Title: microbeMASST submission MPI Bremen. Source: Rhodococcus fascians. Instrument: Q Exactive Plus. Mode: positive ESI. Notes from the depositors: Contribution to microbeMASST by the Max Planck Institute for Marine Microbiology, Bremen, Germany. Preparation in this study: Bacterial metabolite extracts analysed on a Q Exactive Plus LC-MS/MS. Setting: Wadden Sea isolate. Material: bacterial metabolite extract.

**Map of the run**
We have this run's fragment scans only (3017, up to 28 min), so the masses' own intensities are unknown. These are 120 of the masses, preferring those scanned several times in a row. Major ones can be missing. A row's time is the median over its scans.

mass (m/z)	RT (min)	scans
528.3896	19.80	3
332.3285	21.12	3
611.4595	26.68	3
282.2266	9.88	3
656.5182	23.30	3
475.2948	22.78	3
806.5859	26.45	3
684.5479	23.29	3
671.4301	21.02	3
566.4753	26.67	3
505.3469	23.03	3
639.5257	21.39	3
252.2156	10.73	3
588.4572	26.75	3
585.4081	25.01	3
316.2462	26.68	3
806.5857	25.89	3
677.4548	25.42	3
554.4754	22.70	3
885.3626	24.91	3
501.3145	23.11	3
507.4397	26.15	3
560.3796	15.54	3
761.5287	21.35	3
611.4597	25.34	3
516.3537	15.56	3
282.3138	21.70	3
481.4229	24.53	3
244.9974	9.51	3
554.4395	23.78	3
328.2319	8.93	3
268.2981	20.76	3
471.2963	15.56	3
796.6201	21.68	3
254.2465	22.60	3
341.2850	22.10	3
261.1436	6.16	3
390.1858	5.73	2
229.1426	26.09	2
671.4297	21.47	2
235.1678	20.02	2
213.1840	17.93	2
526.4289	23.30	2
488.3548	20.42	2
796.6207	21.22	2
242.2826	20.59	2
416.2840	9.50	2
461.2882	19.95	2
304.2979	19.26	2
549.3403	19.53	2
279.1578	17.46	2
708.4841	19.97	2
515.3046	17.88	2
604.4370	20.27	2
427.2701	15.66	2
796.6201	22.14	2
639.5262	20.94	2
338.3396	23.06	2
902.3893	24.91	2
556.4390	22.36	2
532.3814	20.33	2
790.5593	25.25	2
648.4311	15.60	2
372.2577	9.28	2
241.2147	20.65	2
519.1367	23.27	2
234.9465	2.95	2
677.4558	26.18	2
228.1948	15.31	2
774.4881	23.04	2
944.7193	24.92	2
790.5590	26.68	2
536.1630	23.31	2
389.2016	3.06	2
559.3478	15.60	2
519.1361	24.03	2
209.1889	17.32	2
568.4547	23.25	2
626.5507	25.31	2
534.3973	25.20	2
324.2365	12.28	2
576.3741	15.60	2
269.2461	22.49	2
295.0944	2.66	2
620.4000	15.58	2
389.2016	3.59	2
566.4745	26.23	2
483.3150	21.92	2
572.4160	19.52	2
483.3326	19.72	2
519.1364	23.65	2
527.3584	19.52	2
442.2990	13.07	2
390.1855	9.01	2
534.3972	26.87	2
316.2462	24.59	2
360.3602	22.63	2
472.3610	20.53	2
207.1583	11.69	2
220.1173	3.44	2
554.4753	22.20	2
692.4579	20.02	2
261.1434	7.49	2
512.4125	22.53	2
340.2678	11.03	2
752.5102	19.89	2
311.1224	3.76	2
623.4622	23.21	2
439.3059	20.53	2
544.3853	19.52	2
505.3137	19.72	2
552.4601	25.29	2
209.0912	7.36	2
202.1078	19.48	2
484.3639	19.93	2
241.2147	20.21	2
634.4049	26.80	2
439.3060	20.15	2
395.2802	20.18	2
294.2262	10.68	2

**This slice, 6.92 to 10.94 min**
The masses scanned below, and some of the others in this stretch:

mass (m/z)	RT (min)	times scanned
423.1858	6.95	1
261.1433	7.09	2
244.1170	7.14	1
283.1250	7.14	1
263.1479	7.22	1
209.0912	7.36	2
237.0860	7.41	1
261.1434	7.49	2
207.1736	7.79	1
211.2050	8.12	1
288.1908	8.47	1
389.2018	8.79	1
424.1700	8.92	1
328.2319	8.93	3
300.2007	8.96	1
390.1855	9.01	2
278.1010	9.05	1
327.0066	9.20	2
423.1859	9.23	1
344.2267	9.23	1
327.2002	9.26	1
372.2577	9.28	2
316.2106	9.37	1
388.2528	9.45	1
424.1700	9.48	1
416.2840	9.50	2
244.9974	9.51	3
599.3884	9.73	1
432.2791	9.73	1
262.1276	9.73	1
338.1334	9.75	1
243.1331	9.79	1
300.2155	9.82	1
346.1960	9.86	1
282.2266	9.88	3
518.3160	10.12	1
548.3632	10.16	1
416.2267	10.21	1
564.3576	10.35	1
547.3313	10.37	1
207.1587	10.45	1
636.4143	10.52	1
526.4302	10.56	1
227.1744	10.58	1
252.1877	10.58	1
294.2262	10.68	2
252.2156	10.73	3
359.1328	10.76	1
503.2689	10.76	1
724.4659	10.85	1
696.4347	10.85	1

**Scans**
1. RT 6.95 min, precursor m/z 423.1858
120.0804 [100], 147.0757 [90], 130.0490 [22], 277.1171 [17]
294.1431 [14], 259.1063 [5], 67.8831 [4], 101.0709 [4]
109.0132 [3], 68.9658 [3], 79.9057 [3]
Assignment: C19H27N4O7+; most likely C19H26N4O7 as [M+H]+. No structure assigned. Estimated probability 0.84.
Peak formulas, by exact mass:
m/z 277.1171 C14H17N2O4+
m/z 259.1063 C14H15N2O3+
m/z 147.0757 C5H11N2O3+
m/z 130.0490 C5H8NO3+
m/z 120.0804 C8H10N+
Candidates for C19H26N4O7 [M+H]+, with the chance of each:
Phe-Glu-Gln, NC(=O)CCC(NC(=O)C(CCC(=O)O)NC(=O)C(N)Cc1ccccc1)C(=O)O, p=17%
NC(=O)CCC(NC(=O)C(Cc1ccccc1)NC(=O)CCC(N)C(=O)O)C(=O)O (in silico), p=7%
CC(=O)OCC(NC(=O)C(N)Cc1ccccc1)C(=O)NC(CCC(N)=O)C(=O)O (in silico), p=3%
none of these, p=73%

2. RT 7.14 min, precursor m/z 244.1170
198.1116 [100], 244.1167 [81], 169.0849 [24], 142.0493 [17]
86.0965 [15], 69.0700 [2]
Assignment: C11H18NO5+; most likely C11H17NO5 as [M+H]+. No structure assigned. Estimated probability 0.83. Likely class: Carboxylic acids and derivatives.
Peak formulas, by exact mass:
m/z 244.1167 C11H18NO5+ precursor
m/z 198.1116 C10H16NO3+ (loss of CH2O2)
m/z 169.0849 C9H13O3+ (loss of C2H5NO2)
m/z 142.0493 C6H8NO3+
m/z 86.0965 C5H12N+
Candidates for C11H17NO5 [M+H]+, with the chance of each:
CC(C)CC(C(=O)O)N1CC(C(=O)O)CC1=O, p=37%
CCC(C)C(C(=O)O)N1CC(C(=O)O)CC1=O, p=5%
none of these, p=58%

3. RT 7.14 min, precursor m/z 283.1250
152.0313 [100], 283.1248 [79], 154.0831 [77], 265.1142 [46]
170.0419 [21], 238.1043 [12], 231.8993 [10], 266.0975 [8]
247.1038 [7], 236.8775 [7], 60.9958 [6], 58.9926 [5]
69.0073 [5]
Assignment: [M+Na]+ of C11H20N2O5; a weak lead is gamma-Glutamylleucine, CC(C)CC(NC(=O)CCC(N)C(=O)O)C(=O)O or something close to it. Estimated probability 0.53. Likely class: Carboxylic acids and derivatives.
Peak formulas, by exact mass:
m/z 283.1248 C11H20N2NaO5+ precursor
m/z 238.1043 C10H17NNaO4+ (loss of CH3NO)
m/z 170.0419 C5H9NNaO4+
m/z 154.0831 C6H13NNaO2+
m/z 152.0313 C5H7NNaO3+
m/z 69.0073 C2HN2O+
Candidates for C11H20N2O5 [M+Na]+, with the chance of each:
gamma-Glutamylleucine, CC(C)CC(NC(=O)CCC(N)C(=O)O)C(=O)O, p=15%
gamma-Glu-Ile, CCC(C)C(NC(=O)CCC(N)C(=O)O)C(=O)O, p=5%
none of these, p=80%

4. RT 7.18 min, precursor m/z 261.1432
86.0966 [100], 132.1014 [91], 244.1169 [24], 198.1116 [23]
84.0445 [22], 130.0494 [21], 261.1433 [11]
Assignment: Appears at about the same time as scan 3, and the two masses fit one molecule, C11H20N2O5, as [M+Na]+ there and [M+H]+ here. Going by this scan only: [M+H]+ of C11H20N2O5; a weak lead is 2-[[(4S)-4-amino-4-carboxybutanoyl]amino]hexanoic acid, CCCCC(NC(=O)CCC(N)C(=O)O)C(=O)O or something close to it. Estimated probability 0.51. Likely class: Carboxylic acids and derivatives.
Peak formulas, by exact mass:
m/z 261.1433 C11H21N2O5+ precursor
m/z 244.1169 C11H18NO5+ (loss of NH3)
m/z 198.1116 C10H16NO3+ (loss of CH5NO2)
m/z 132.1014 C6H14NO2+
m/z 130.0494 C5H8NO3+
m/z 86.0966 C5H12N+
m/z 84.0445 C4H6NO+

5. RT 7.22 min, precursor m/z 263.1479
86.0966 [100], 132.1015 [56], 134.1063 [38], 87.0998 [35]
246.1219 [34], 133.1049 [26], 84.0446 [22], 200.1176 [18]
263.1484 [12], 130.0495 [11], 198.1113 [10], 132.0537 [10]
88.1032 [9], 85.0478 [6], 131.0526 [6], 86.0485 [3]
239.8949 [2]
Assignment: Precursor loses NH3 to 246.1219, C5H7NO3 to 134.1063. Fragments with one fitting formula: 132.1015 C6H14NO2+, 86.0966 C5H12N+, 84.0446 C4H6NO+. Often a marker: 86.0966 (leucine or isoleucine immonium), 84.0446 (glutamate or glutamine fragment); isomers are possible. Formula: undetermined. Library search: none.

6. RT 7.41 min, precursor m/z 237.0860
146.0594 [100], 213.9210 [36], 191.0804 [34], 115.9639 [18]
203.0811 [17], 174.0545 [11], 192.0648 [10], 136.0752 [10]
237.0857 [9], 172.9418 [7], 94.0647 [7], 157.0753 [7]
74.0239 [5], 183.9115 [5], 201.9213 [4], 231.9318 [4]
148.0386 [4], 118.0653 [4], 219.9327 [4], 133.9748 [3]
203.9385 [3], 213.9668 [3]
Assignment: C11H13N2O4+; most likely C11H12N2O4 as [M+H]+. No structure assigned. Estimated probability 0.92.
Peak formulas, by exact mass:
m/z 237.0857 C11H13N2O4+ precursor
m/z 192.0648 C10H10NO3+ (loss of CH3NO)
m/z 191.0804 C10H11N2O2+ (loss of CH2O2)
m/z 174.0545 C10H8NO2+ (loss of CH5NO2)
m/z 157.0753 C10H9N2+ (loss of CH4O4)
m/z 146.0594 C9H8NO+ (loss of C2H5NO3)
m/z 136.0752 C8H10NO+
m/z 94.0647 C6H8N+
m/z 74.0239 C2H4NO2+
Candidates for C11H12N2O4 [M+H]+, with the chance of each:
Formylkynurenine, NC(CC(=O)c1ccccc1NC=O)C(=O)O, p=35%
3-(3-hydroxy-2-oxo-2,3-dihydro-1H-indol-3-yl)-alanine, NC(CC1(O)C(=O)Nc2ccccc21)C(=O)O, p=11%
O=C(O)C1CC2(O)c3ccccc3NC2(O)N1, p=7%
4-(2-aminophenyl)-2-formamido-4-oxobutanoic acid, Nc1ccccc1C(=O)CC(NC=O)C(=O)O, p=6%
2-amino-3-(3,4-dihydroxyindol-3-yl)propanoic acid, NC(CC1(O)C=Nc2cccc(O)c21)C(=O)O, p=6%
none of these, p=35%

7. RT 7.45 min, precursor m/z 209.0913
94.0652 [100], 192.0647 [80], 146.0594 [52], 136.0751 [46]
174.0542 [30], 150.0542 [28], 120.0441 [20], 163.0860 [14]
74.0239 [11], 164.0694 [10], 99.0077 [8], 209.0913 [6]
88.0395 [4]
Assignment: Neutral formula C10H12N2O3 ([M+H]+); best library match Kynurenine, SMILES Nc1ccccc1C(=O)CC(N)C(=O)O. Stereochemistry is not determined. Compound class: Organooxygen compounds.
Peak formulas, by exact mass:
m/z 209.0913 C10H13N2O3+ precursor
m/z 192.0647 C10H10NO3+ (loss of NH3)
m/z 174.0542 C10H8NO2+ (loss of H2O + NH3)
m/z 164.0694 C9H10NO2+ (loss of CH3NO)
m/z 163.0860 C9H11N2O+ (loss of CH2O2)
m/z 150.0542 C8H8NO2+ (loss of C2H5NO)
m/z 146.0594 C9H8NO+ (loss of CH5NO2)
m/z 136.0751 C8H10NO+ (*CC(=O)c1ccccc1N)
m/z 120.0441 C7H6NO+ (*C(=O)c1ccccc1N)
m/z 99.0077 C4H3O3+
m/z 94.0652 C6H8N+ (*c1ccccc1N)
m/z 88.0395 C3H6NO2+
m/z 74.0239 C2H4NO2+

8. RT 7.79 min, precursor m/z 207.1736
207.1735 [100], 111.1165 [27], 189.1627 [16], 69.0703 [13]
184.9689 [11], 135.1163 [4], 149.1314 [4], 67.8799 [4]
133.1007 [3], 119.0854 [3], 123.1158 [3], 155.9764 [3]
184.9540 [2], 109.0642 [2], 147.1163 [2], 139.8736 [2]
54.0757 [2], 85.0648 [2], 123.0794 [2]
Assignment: Ion formula C14H23O+; adduct and structure open. Estimated probability 1.00.
Peak formulas, by exact mass:
m/z 207.1735 C14H23O+ precursor
m/z 189.1627 C14H21+ (loss of H2O)
m/z 149.1314 C11H17+ (loss of C3H6O)
m/z 147.1163 C11H15+ (loss of C3H8O)
m/z 135.1163 C10H15+ (loss of C4H8O)
m/z 133.1007 C10H13+ (loss of C4H10O)
m/z 123.0794 C8H11O+ (loss of C6H12)
m/z 119.0854 C9H11+ (loss of C5H12O)
m/z 111.1165 C8H15+ (loss of C6H8O)
m/z 109.0642 C7H9O+ (loss of C7H14)
m/z 85.0648 C5H9O+
m/z 69.0703 C5H9+

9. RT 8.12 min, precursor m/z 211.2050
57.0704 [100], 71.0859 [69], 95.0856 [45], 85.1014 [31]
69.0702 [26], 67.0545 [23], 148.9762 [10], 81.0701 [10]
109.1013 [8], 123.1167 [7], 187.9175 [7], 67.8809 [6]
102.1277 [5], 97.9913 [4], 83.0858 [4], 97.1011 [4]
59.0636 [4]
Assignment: [M+H-H2O]+ of C14H28O2; a weak lead is Myristic acid, CCCCCCCCCCCCCC(=O)O or something close to it. Estimated probability 0.67. Likely class: Fatty Acyls.
Peak formulas, by exact mass:
m/z 109.1013 C8H13+
m/z 97.1011 C7H13+
m/z 95.0856 C7H11+
m/z 85.1014 C6H13+
m/z 83.0858 C6H11+
m/z 81.0701 C6H9+
m/z 71.0859 C5H11+
m/z 69.0702 C5H9+
m/z 67.0545 C5H7+
m/z 57.0704 C4H9+

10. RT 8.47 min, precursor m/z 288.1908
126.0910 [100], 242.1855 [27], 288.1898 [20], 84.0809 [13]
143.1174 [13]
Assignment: C13H26N3O4+; most likely C13H25N3O4 as [M+H]+. No structure assigned. Estimated probability 0.96. Likely class: Carboxylic acids and derivatives.
Peak formulas, by exact mass:
m/z 288.1898 C13H26N3O4+ precursor
m/z 242.1855 C12H24N3O2+ (loss of CH2O2)
m/z 143.1174 C7H15N2O+
m/z 126.0910 C7H12NO+
m/z 84.0809 C5H10N+

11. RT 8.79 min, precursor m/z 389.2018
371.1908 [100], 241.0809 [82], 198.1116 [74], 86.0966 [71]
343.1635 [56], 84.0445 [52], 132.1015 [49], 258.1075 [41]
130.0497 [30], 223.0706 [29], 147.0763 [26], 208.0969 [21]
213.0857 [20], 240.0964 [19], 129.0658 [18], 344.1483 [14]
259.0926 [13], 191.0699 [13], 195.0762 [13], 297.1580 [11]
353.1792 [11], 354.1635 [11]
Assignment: C16H29N4O7+; most likely C16H28N4O7 as [M+H]+. No structure assigned. Estimated probability 0.81. Likely class: Carboxylic acids and derivatives.
Peak formulas, by exact mass:
m/z 371.1908 C16H27N4O6+ (loss of H2O)
m/z 259.0926 C10H15N2O6+
m/z 258.1075 C10H16N3O5+
m/z 241.0809 C10H13N2O5+
m/z 213.0857 C9H13N2O4+
m/z 208.0969 C11H14NO3+
m/z 198.1116 C10H16NO3+
m/z 195.0762 C9H11N2O3+
m/z 191.0699 C11H11O3+
m/z 147.0763 C5H11N2O3+
m/z 132.1015 C6H14NO2+
m/z 130.0497 C5H8NO3+
m/z 129.0658 C5H9N2O2+
m/z 86.0966 C5H12N+
m/z 84.0445 C4H6NO+
Candidates for C16H28N4O7 [M+H]+, with the chance of each:
Glu-Gln-Ile, CCC(C)C(NC(=O)C(CCC(N)=O)NC(=O)C(N)CCC(=O)O)C(=O)O, p=8%
Glu-Gln-Leu, CC(C)CC(NC(=O)C(CCC(N)=O)NC(=O)C(N)CCC(=O)O)C(=O)O, p=6%
none of these, p=86%

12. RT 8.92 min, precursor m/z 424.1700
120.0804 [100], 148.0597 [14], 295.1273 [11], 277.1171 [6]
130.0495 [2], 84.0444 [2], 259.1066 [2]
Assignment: C19H26N3O8+; most likely C19H25N3O8 as [M+H]+. No structure assigned. Estimated probability 0.99. Likely class: Carboxylic acids and derivatives.
Peak formulas, by exact mass:
m/z 295.1273 C14H19N2O5+
m/z 277.1171 C14H17N2O4+
m/z 148.0597 C5H10NO4+
m/z 120.0804 C8H10N+
Candidates for C19H25N3O8 [M+H]+, with the chance of each:
NC(CCC(=O)NC(Cc1ccccc1)C(=O)NC(CCC(=O)O)C(=O)O)C(=O)O (in silico), p=15%
Glu-Phe-Glu, NC(CCC(=O)O)C(=O)NC(Cc1ccccc1)C(=O)NC(CCC(=O)O)C(=O)O, p=4%
none of these, p=81%

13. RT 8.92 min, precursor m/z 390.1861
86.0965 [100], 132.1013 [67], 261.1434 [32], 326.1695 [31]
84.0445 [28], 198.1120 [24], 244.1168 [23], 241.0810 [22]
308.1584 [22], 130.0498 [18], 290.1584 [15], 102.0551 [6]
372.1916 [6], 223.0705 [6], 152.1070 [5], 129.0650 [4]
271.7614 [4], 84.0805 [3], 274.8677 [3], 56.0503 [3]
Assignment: C16H28N3O8+; most likely C16H27N3O8 as [M+H]+. No structure assigned. Estimated probability 0.97.
Peak formulas, by exact mass:
m/z 326.1695 C15H24N3O5+ (loss of CH2O2 + H2O)
m/z 290.1584 C13H24NO6+
m/z 261.1434 C11H21N2O5+
m/z 244.1168 C11H18NO5+
m/z 241.0810 C10H13N2O5+
m/z 198.1120 C10H16NO3+
m/z 152.1070 C9H14NO+
m/z 132.1013 C6H14NO2+
m/z 130.0498 C5H8NO3+
m/z 129.0650 C5H9N2O2+
m/z 102.0551 C4H8NO2+
m/z 86.0965 C5H12N+
m/z 84.0445 C4H6NO+
Candidates for C16H27N3O8 [M+H]+, with the chance of each:
CC(C)CC(NC(=O)CCC(NC(=O)CCC(N)C(=O)O)C(=O)O)C(=O)O (in silico), p=19%
none of these, p=81%

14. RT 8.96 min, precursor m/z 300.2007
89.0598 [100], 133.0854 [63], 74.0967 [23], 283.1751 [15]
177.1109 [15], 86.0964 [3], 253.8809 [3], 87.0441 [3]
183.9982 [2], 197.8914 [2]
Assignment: Ion formula C12H30NO7+; adduct and structure open. Estimated probability 1.00.
Peak formulas, by exact mass:
m/z 283.1751 C12H27O7+ (loss of NH3)
m/z 133.0854 C6H13O3+
m/z 89.0598 C4H9O2+

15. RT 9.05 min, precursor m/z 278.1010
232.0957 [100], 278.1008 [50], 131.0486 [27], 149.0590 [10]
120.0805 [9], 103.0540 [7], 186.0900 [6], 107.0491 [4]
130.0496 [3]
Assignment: C14H16NO5+; most likely C14H15NO5 as [M+H]+. No structure assigned. Estimated probability 0.85.
Peak formulas, by exact mass:
m/z 278.1008 C14H16NO5+ precursor
m/z 232.0957 C13H14NO3+ (loss of CH2O2)
m/z 149.0590 C9H9O2+
m/z 131.0486 C9H7O+
m/z 120.0805 C8H10N+
m/z 103.0540 C8H7+
Candidates, with the chance of each:
O=C(O)C1CCC(=O)N1C(Cc1ccccc1)C(=O)O as [M+H]+ (in silico), p=17%
2-[[(1R)-1-carboxy-2-phenylethyl]amino]pentanedioic acid, O=C(O)CCC(NC(Cc1ccccc1)C(=O)O)C(=O)O as [M+H-H2O]+, p=7%
O=C(O)C1CC(=O)N(C(Cc2ccccc2)C(=O)O)C1 as [M+H]+, p=5%
CC(=CC(=O)O)C(=O)NC(Cc1ccccc1)C(=O)O as [M+H]+, p=4%
none of these, p=67%

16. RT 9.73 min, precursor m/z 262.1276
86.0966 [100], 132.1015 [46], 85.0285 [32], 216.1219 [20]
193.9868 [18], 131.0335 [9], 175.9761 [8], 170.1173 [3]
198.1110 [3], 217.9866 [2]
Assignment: Best ion formula, uncertain: C11H20NO6+. Estimated probability 0.62.
Peak formulas, by exact mass:
m/z 216.1219 C10H18NO4+ (loss of CH2O2)
m/z 132.1015 C6H14NO2+
m/z 131.0335 C5H7O4+
m/z 86.0966 C5H12N+
m/z 85.0285 C4H5O2+

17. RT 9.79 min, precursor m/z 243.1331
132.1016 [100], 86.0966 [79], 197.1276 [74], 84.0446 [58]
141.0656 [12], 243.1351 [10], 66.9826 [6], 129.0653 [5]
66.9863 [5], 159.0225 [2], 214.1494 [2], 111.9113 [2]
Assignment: C11H19N2O4+; most likely C11H18N2O4 as [M+H]+. No structure assigned. Estimated probability 0.81. Likely class: Carboxylic acids and derivatives.
Peak formulas, by exact mass:
m/z 243.1351 C11H19N2O4+ precursor
m/z 197.1276 C10H17N2O2+ (loss of CH2O2)
m/z 141.0656 C6H9N2O2+
m/z 132.1016 C6H14NO2+
m/z 129.0653 C5H9N2O2+
m/z 86.0966 C5H12N+
m/z 84.0446 C4H6NO+
Candidates for C11H18N2O4 [M+H]+, with the chance of each:
3-(5-butan-2-yl-3,6-dioxopiperazin-2-yl)propanoic acid, CCC(C)C1NC(=O)C(CCC(=O)O)NC1=O, p=4%
PyroglutamylIsoleucine, CCC(C)C(NC(=O)C1CCC(=O)N1)C(=O)O, p=4%
Pyroglutamylleucine, CC(C)CC(NC(=O)C1CCC(=O)N1)C(=O)O, p=4%
none of these, p=88%

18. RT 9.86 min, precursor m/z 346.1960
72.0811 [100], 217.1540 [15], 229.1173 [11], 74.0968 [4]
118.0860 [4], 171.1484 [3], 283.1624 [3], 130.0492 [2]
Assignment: [M+H]+ of C15H27N3O6; a weak lead is Val-Glu-Val, CC(C)C(N)C(=O)NC(CCC(=O)O)C(=O)NC(C(=O)O)C(C)C or something close to it. Estimated probability 0.50. Likely class: Carboxylic acids and derivatives.
Peak formulas, by exact mass:
m/z 229.1173 C10H17N2O4+
m/z 217.1540 C10H21N2O3+
m/z 72.0811 C4H10N+

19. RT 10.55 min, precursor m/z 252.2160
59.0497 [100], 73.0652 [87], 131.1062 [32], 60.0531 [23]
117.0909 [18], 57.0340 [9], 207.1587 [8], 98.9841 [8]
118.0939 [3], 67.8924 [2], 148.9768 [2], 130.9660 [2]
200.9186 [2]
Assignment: C12H30NO4+; most likely C12H26O4 as [M+NH4]+. No structure assigned. Estimated probability 0.93. Likely class: Organooxygen compounds.
Peak formulas, by exact mass:
m/z 207.1587 C10H23O4+ (loss of C2H7N)
m/z 131.1062 C7H15O2+
m/z 117.0909 C6H13O2+
m/z 73.0652 C4H9O+
m/z 59.0497 C3H7O+
m/z 57.0340 C3H5O+

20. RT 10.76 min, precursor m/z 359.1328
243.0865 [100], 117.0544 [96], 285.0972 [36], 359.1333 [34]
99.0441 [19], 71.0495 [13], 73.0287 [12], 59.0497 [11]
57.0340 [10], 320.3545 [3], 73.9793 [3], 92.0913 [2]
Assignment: [M+H]+ of C17H18N4O5; a weak lead is CC(=O)C(O)C(O)Cn1c2nc(=O)[nH]c(=O)c-2nc2cc(C)c(C)cc21 or something close to it. Estimated probability 0.50.
Peak formulas, by exact mass:
m/z 359.1333 C17H19N4O5+ precursor
m/z 285.0972 C14H13N4O3+ (loss of C3H6O2)
m/z 243.0865 C12H11N4O2+
m/z 117.0544 C5H9O3+
m/z 99.0441 C5H7O2+
m/z 73.0287 C3H5O2+
m/z 71.0495 C4H7O+
m/z 59.0497 C3H7O+
m/z 57.0340 C3H5O+
Candidates, with the chance of each:
CC(=O)C(O)C(O)Cn1c2nc(=O)[nH]c(=O)c-2nc2cc(C)c(C)cc21 as [M+H]+, p=17%
Cc1cc2nc3c(=O)[nH]c(=O)nc-3n(CC3OCC(O)C3O)c2cc1C as [M+H]+, p=15%
Riboflavin, Cc1cc2nc3c(=O)[nH]c(=O)nc-3n(CC(O)C(O)C(O)CO)c2cc1C as [M+H-H2O]+, p=5%
Cc1cc2nc3c(=O)[nH]c(=O)nc-3n(CC(O)C3COCO3)c2cc1C as [M+H]+, p=4%
none of these, p=59%

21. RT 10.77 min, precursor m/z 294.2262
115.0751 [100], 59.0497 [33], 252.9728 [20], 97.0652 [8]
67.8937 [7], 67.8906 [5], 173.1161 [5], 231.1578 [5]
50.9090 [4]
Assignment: C14H32NO5+; most likely C14H28O5 as [M+NH4]+. No structure assigned. Estimated probability 0.93.
Peak formulas, by exact mass:
m/z 231.1578 C12H23O4+
m/z 115.0751 C6H11O2+
m/z 97.0652 C6H9O+
m/z 59.0497 C3H7O+

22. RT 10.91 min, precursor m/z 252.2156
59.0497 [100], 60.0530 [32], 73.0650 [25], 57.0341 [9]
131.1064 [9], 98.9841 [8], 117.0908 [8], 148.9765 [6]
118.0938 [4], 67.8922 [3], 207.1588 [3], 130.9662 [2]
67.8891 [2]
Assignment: C12H30NO4+; most likely C12H26O4 as [M+NH4]+. No structure assigned. Estimated probability 0.93. Likely class: Organooxygen compounds.
Peak formulas, by exact mass:
m/z 131.1064 C7H15O2+
m/z 117.0908 C6H13O2+
m/z 73.0650 C4H9O+
m/z 59.0497 C3H7O+
m/z 57.0341 C3H5O+

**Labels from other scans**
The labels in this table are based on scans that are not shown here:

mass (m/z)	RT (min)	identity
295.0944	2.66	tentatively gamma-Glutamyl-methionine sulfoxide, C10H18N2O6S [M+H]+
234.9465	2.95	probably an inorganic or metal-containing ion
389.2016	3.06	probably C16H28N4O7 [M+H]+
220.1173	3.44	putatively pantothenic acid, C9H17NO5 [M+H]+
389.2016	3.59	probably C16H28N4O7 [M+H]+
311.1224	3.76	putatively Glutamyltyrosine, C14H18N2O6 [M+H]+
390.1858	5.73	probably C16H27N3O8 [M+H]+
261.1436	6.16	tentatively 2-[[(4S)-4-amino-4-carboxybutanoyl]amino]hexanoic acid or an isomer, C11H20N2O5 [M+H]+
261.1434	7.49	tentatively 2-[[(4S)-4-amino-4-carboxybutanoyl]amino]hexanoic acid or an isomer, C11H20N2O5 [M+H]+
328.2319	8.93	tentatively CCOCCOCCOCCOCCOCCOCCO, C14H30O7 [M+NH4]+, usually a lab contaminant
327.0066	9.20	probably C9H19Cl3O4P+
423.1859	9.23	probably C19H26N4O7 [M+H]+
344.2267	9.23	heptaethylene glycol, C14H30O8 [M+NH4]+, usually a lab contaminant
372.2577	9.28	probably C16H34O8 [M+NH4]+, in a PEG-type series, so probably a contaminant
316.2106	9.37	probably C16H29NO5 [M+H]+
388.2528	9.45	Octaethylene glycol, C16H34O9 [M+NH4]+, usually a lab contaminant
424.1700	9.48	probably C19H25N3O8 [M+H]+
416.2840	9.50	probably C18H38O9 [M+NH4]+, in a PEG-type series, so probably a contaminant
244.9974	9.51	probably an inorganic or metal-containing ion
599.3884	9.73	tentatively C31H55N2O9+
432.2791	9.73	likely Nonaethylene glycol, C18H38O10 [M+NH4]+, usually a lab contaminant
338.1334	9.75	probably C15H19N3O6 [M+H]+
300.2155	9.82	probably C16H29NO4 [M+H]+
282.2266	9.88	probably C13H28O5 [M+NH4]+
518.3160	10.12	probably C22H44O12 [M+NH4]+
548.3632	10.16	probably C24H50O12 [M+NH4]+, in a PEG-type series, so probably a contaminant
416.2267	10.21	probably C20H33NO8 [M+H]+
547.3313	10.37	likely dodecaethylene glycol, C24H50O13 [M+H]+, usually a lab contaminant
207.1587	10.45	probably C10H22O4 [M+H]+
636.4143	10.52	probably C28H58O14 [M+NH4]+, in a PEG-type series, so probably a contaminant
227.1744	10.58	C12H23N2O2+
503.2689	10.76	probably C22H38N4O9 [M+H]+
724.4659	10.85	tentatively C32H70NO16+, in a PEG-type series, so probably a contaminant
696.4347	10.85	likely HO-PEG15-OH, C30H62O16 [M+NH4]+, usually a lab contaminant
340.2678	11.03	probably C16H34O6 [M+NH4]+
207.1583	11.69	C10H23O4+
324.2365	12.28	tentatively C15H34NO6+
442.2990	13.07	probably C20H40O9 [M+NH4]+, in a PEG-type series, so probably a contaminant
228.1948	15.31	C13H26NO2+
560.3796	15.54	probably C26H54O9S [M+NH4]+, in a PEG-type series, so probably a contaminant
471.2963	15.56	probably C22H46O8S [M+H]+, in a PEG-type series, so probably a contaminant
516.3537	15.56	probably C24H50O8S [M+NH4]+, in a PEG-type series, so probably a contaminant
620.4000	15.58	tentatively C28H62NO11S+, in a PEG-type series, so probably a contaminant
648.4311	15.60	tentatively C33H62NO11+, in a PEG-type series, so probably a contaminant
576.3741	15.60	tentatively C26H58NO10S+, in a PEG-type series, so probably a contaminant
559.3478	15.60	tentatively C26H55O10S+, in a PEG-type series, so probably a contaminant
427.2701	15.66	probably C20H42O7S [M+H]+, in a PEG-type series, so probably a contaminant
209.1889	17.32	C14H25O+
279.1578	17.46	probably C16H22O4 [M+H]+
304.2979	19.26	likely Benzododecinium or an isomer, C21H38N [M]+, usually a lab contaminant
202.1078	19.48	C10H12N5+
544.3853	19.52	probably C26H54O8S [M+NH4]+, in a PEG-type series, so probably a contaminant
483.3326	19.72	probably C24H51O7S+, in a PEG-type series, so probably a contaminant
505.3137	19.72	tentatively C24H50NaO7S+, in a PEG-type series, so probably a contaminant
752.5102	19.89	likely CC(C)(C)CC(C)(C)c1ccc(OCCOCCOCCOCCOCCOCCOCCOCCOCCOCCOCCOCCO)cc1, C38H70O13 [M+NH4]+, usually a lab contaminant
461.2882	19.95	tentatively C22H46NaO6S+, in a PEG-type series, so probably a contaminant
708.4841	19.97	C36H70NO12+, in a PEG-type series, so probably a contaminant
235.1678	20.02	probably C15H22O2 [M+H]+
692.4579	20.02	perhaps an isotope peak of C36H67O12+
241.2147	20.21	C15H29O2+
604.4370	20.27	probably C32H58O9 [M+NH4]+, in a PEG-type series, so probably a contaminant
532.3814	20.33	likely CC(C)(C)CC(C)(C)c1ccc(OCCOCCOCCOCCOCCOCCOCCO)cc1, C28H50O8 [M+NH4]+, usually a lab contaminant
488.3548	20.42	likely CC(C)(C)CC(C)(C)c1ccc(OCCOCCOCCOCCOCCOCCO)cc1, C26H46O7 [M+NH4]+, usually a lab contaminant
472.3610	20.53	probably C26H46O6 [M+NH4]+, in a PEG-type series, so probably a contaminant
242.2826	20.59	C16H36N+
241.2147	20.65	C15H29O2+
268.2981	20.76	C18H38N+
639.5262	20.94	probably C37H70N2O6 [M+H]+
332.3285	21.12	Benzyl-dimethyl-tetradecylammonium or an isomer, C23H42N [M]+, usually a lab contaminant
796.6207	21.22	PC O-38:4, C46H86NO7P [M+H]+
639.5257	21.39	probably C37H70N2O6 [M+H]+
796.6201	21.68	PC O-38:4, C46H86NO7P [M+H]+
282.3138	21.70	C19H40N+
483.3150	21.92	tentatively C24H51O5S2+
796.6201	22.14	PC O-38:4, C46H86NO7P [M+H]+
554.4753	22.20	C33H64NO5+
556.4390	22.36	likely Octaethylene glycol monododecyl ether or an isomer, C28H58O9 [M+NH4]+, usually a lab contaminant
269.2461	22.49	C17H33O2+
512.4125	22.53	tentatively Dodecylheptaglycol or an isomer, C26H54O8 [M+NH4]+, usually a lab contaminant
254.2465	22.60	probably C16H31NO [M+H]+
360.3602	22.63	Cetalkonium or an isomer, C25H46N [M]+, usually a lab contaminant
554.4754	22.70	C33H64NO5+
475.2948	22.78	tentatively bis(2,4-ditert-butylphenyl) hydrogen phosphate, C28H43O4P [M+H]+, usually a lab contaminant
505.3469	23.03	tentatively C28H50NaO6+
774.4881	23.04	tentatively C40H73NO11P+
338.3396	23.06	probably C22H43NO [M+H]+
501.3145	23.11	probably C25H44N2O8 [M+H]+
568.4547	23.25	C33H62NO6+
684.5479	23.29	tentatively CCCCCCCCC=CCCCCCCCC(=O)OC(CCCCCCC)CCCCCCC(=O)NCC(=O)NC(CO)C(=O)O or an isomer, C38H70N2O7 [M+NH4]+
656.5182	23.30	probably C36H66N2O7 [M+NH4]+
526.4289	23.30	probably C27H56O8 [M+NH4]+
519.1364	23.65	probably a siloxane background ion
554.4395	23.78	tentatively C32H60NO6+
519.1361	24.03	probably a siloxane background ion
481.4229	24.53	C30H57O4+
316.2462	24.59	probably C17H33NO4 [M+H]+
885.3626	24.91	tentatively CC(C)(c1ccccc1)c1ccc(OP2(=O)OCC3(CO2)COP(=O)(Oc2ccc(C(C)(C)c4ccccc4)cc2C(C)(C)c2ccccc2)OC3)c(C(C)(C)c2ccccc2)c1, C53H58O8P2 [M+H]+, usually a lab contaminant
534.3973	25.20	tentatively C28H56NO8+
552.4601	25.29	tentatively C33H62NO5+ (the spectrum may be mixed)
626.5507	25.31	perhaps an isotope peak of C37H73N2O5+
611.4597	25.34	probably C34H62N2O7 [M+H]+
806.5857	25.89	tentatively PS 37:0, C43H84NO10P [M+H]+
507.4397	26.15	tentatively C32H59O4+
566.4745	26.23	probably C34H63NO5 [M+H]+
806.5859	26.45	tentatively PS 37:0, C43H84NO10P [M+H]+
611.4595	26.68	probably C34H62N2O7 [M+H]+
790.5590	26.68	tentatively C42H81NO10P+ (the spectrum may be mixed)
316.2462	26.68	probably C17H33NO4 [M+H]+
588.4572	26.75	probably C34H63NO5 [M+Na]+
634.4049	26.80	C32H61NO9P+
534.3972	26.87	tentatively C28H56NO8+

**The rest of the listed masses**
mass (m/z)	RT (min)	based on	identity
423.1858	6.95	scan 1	probably C19H26N4O7 [M+H]+
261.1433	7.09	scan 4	tentatively 2-[[(4S)-4-amino-4-carboxybutanoyl]amino]hexanoic acid or an isomer, C11H20N2O5 [M+H]+
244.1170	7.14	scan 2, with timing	probably [M+H-NH3]+ of the molecule that gives 261.1433 (C11H20N2O5)
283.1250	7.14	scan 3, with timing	tentatively gamma-Glutamylleucine or an isomer, C11H20N2O5 [M+Na]+, though it may just be [M+Na]+ of the molecule that gives 261.1433 (C11H20N2O5)
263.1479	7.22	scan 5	unassigned
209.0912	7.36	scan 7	putatively Kynurenine, C10H12N2O3 [M+H]+
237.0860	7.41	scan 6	probably C11H12N2O4 [M+H]+
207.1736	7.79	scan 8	C14H23O+
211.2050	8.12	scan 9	tentatively Myristic acid or an isomer, C14H28O2 [M+H-H2O]+
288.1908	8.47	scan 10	probably C13H25N3O4 [M+H]+
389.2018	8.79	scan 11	probably C16H28N4O7 [M+H]+
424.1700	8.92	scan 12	probably C19H25N3O8 [M+H]+
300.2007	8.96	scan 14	C12H30NO7+
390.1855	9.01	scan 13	probably C16H27N3O8 [M+H]+
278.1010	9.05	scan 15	probably C14H15NO5 [M+H]+
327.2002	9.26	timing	probably [M+H]+ of the molecule that gives 344.2267 (heptaethylene glycol), usually a lab contaminant
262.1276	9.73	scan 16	tentatively C11H20NO6+
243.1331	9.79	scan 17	probably C11H18N2O4 [M+H]+
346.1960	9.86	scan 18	tentatively Val-Glu-Val or an isomer, C15H27N3O6 [M+H]+
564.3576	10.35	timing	probably [M+NH4]+ of the molecule that gives 547.3313 (likely dodecaethylene glycol), usually a lab contaminant
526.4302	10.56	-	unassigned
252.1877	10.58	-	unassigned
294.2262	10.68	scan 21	probably C14H28O5 [M+NH4]+
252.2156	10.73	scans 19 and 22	probably C12H26O4 [M+NH4]+
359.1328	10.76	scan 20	tentatively CC(=O)C(O)C(O)Cn1c2nc(=O)[nH]c(=O)c-2nc2cc(C)c(C)cc21 or an isomer, C17H18N4O5 [M+H]+
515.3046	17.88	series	probably an ethoxylated polymer, one of a series with steps of C2H4O
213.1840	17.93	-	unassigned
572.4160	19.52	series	probably an ethoxylated polymer, one of a series with steps of C2H4O
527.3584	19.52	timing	probably [M+H]+ of the molecule that gives 544.3853 (C26H54O8S), in a PEG-type series, so probably a contaminant
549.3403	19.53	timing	probably [M+Na]+ of the molecule that gives 544.3853 (C26H54O8S), in a PEG-type series, so probably a contaminant
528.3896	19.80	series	probably an ethoxylated polymer, one of a series with steps of C2H4O
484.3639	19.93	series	probably an ethoxylated polymer, one of a series with steps of C2H4O
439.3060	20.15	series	probably an ethoxylated polymer, one of a series with steps of C2H4O
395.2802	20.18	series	probably an ethoxylated polymer, one of a series with steps of C2H4O
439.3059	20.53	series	probably an ethoxylated polymer, one of a series with steps of C2H4O
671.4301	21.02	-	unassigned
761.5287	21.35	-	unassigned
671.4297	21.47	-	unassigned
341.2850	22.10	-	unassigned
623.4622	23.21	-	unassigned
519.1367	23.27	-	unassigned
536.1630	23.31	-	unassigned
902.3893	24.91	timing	probably [M+NH4]+ of the molecule that gives 885.3626 (C53H58O8P2), usually a lab contaminant
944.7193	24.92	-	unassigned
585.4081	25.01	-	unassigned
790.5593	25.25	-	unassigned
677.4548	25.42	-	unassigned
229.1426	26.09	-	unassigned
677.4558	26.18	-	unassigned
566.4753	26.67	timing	probably [M+H]+ of the molecule that gives 588.4572 (C34H63NO5)

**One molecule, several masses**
- At 7.09 min, 2 masses probably come from one molecule, tentatively 2-[[(4S)-4-amino-4-carboxybutanoyl]amino]hexanoic acid or an isomer (C11H20N2O5): 261.1433 [M+H]+ and 244.1170 [M+H-NH3]+.
- At 9.23 min, 2 masses probably come from one molecule, heptaethylene glycol (C14H30O8), usually a lab contaminant: 344.2267 [M+NH4]+ and 327.2002 [M+H]+.
- At 10.37 min, 2 masses probably come from one molecule, likely dodecaethylene glycol (C24H50O13), usually a lab contaminant: 547.3313 [M+H]+ and 564.3576 [M+NH4]+.
- At 19.52 min, 3 masses probably come from one molecule, C26H54O8S, in a PEG-type series, so probably a contaminant: 544.3853 [M+NH4]+, 527.3584 [M+H]+ and 549.3403 [M+Na]+.
- At 24.91 min, 2 masses probably come from one molecule, tentatively CC(C)(c1ccccc1)c1ccc(OP2(=O)OCC3(CO2)COP(=O)(Oc2ccc(C(C)(C)c4ccccc4)cc2C(C)(C)c2ccccc2)OC3)c(C(C)(C)c2ccccc2)c1 (C53H58O8P2), usually a lab contaminant: 885.3626 [M+H]+ and 902.3893 [M+NH4]+.
- At 26.75 min, 2 masses probably come from one molecule, C34H63NO5: 588.4572 [M+Na]+ and 566.4753 [M+H]+.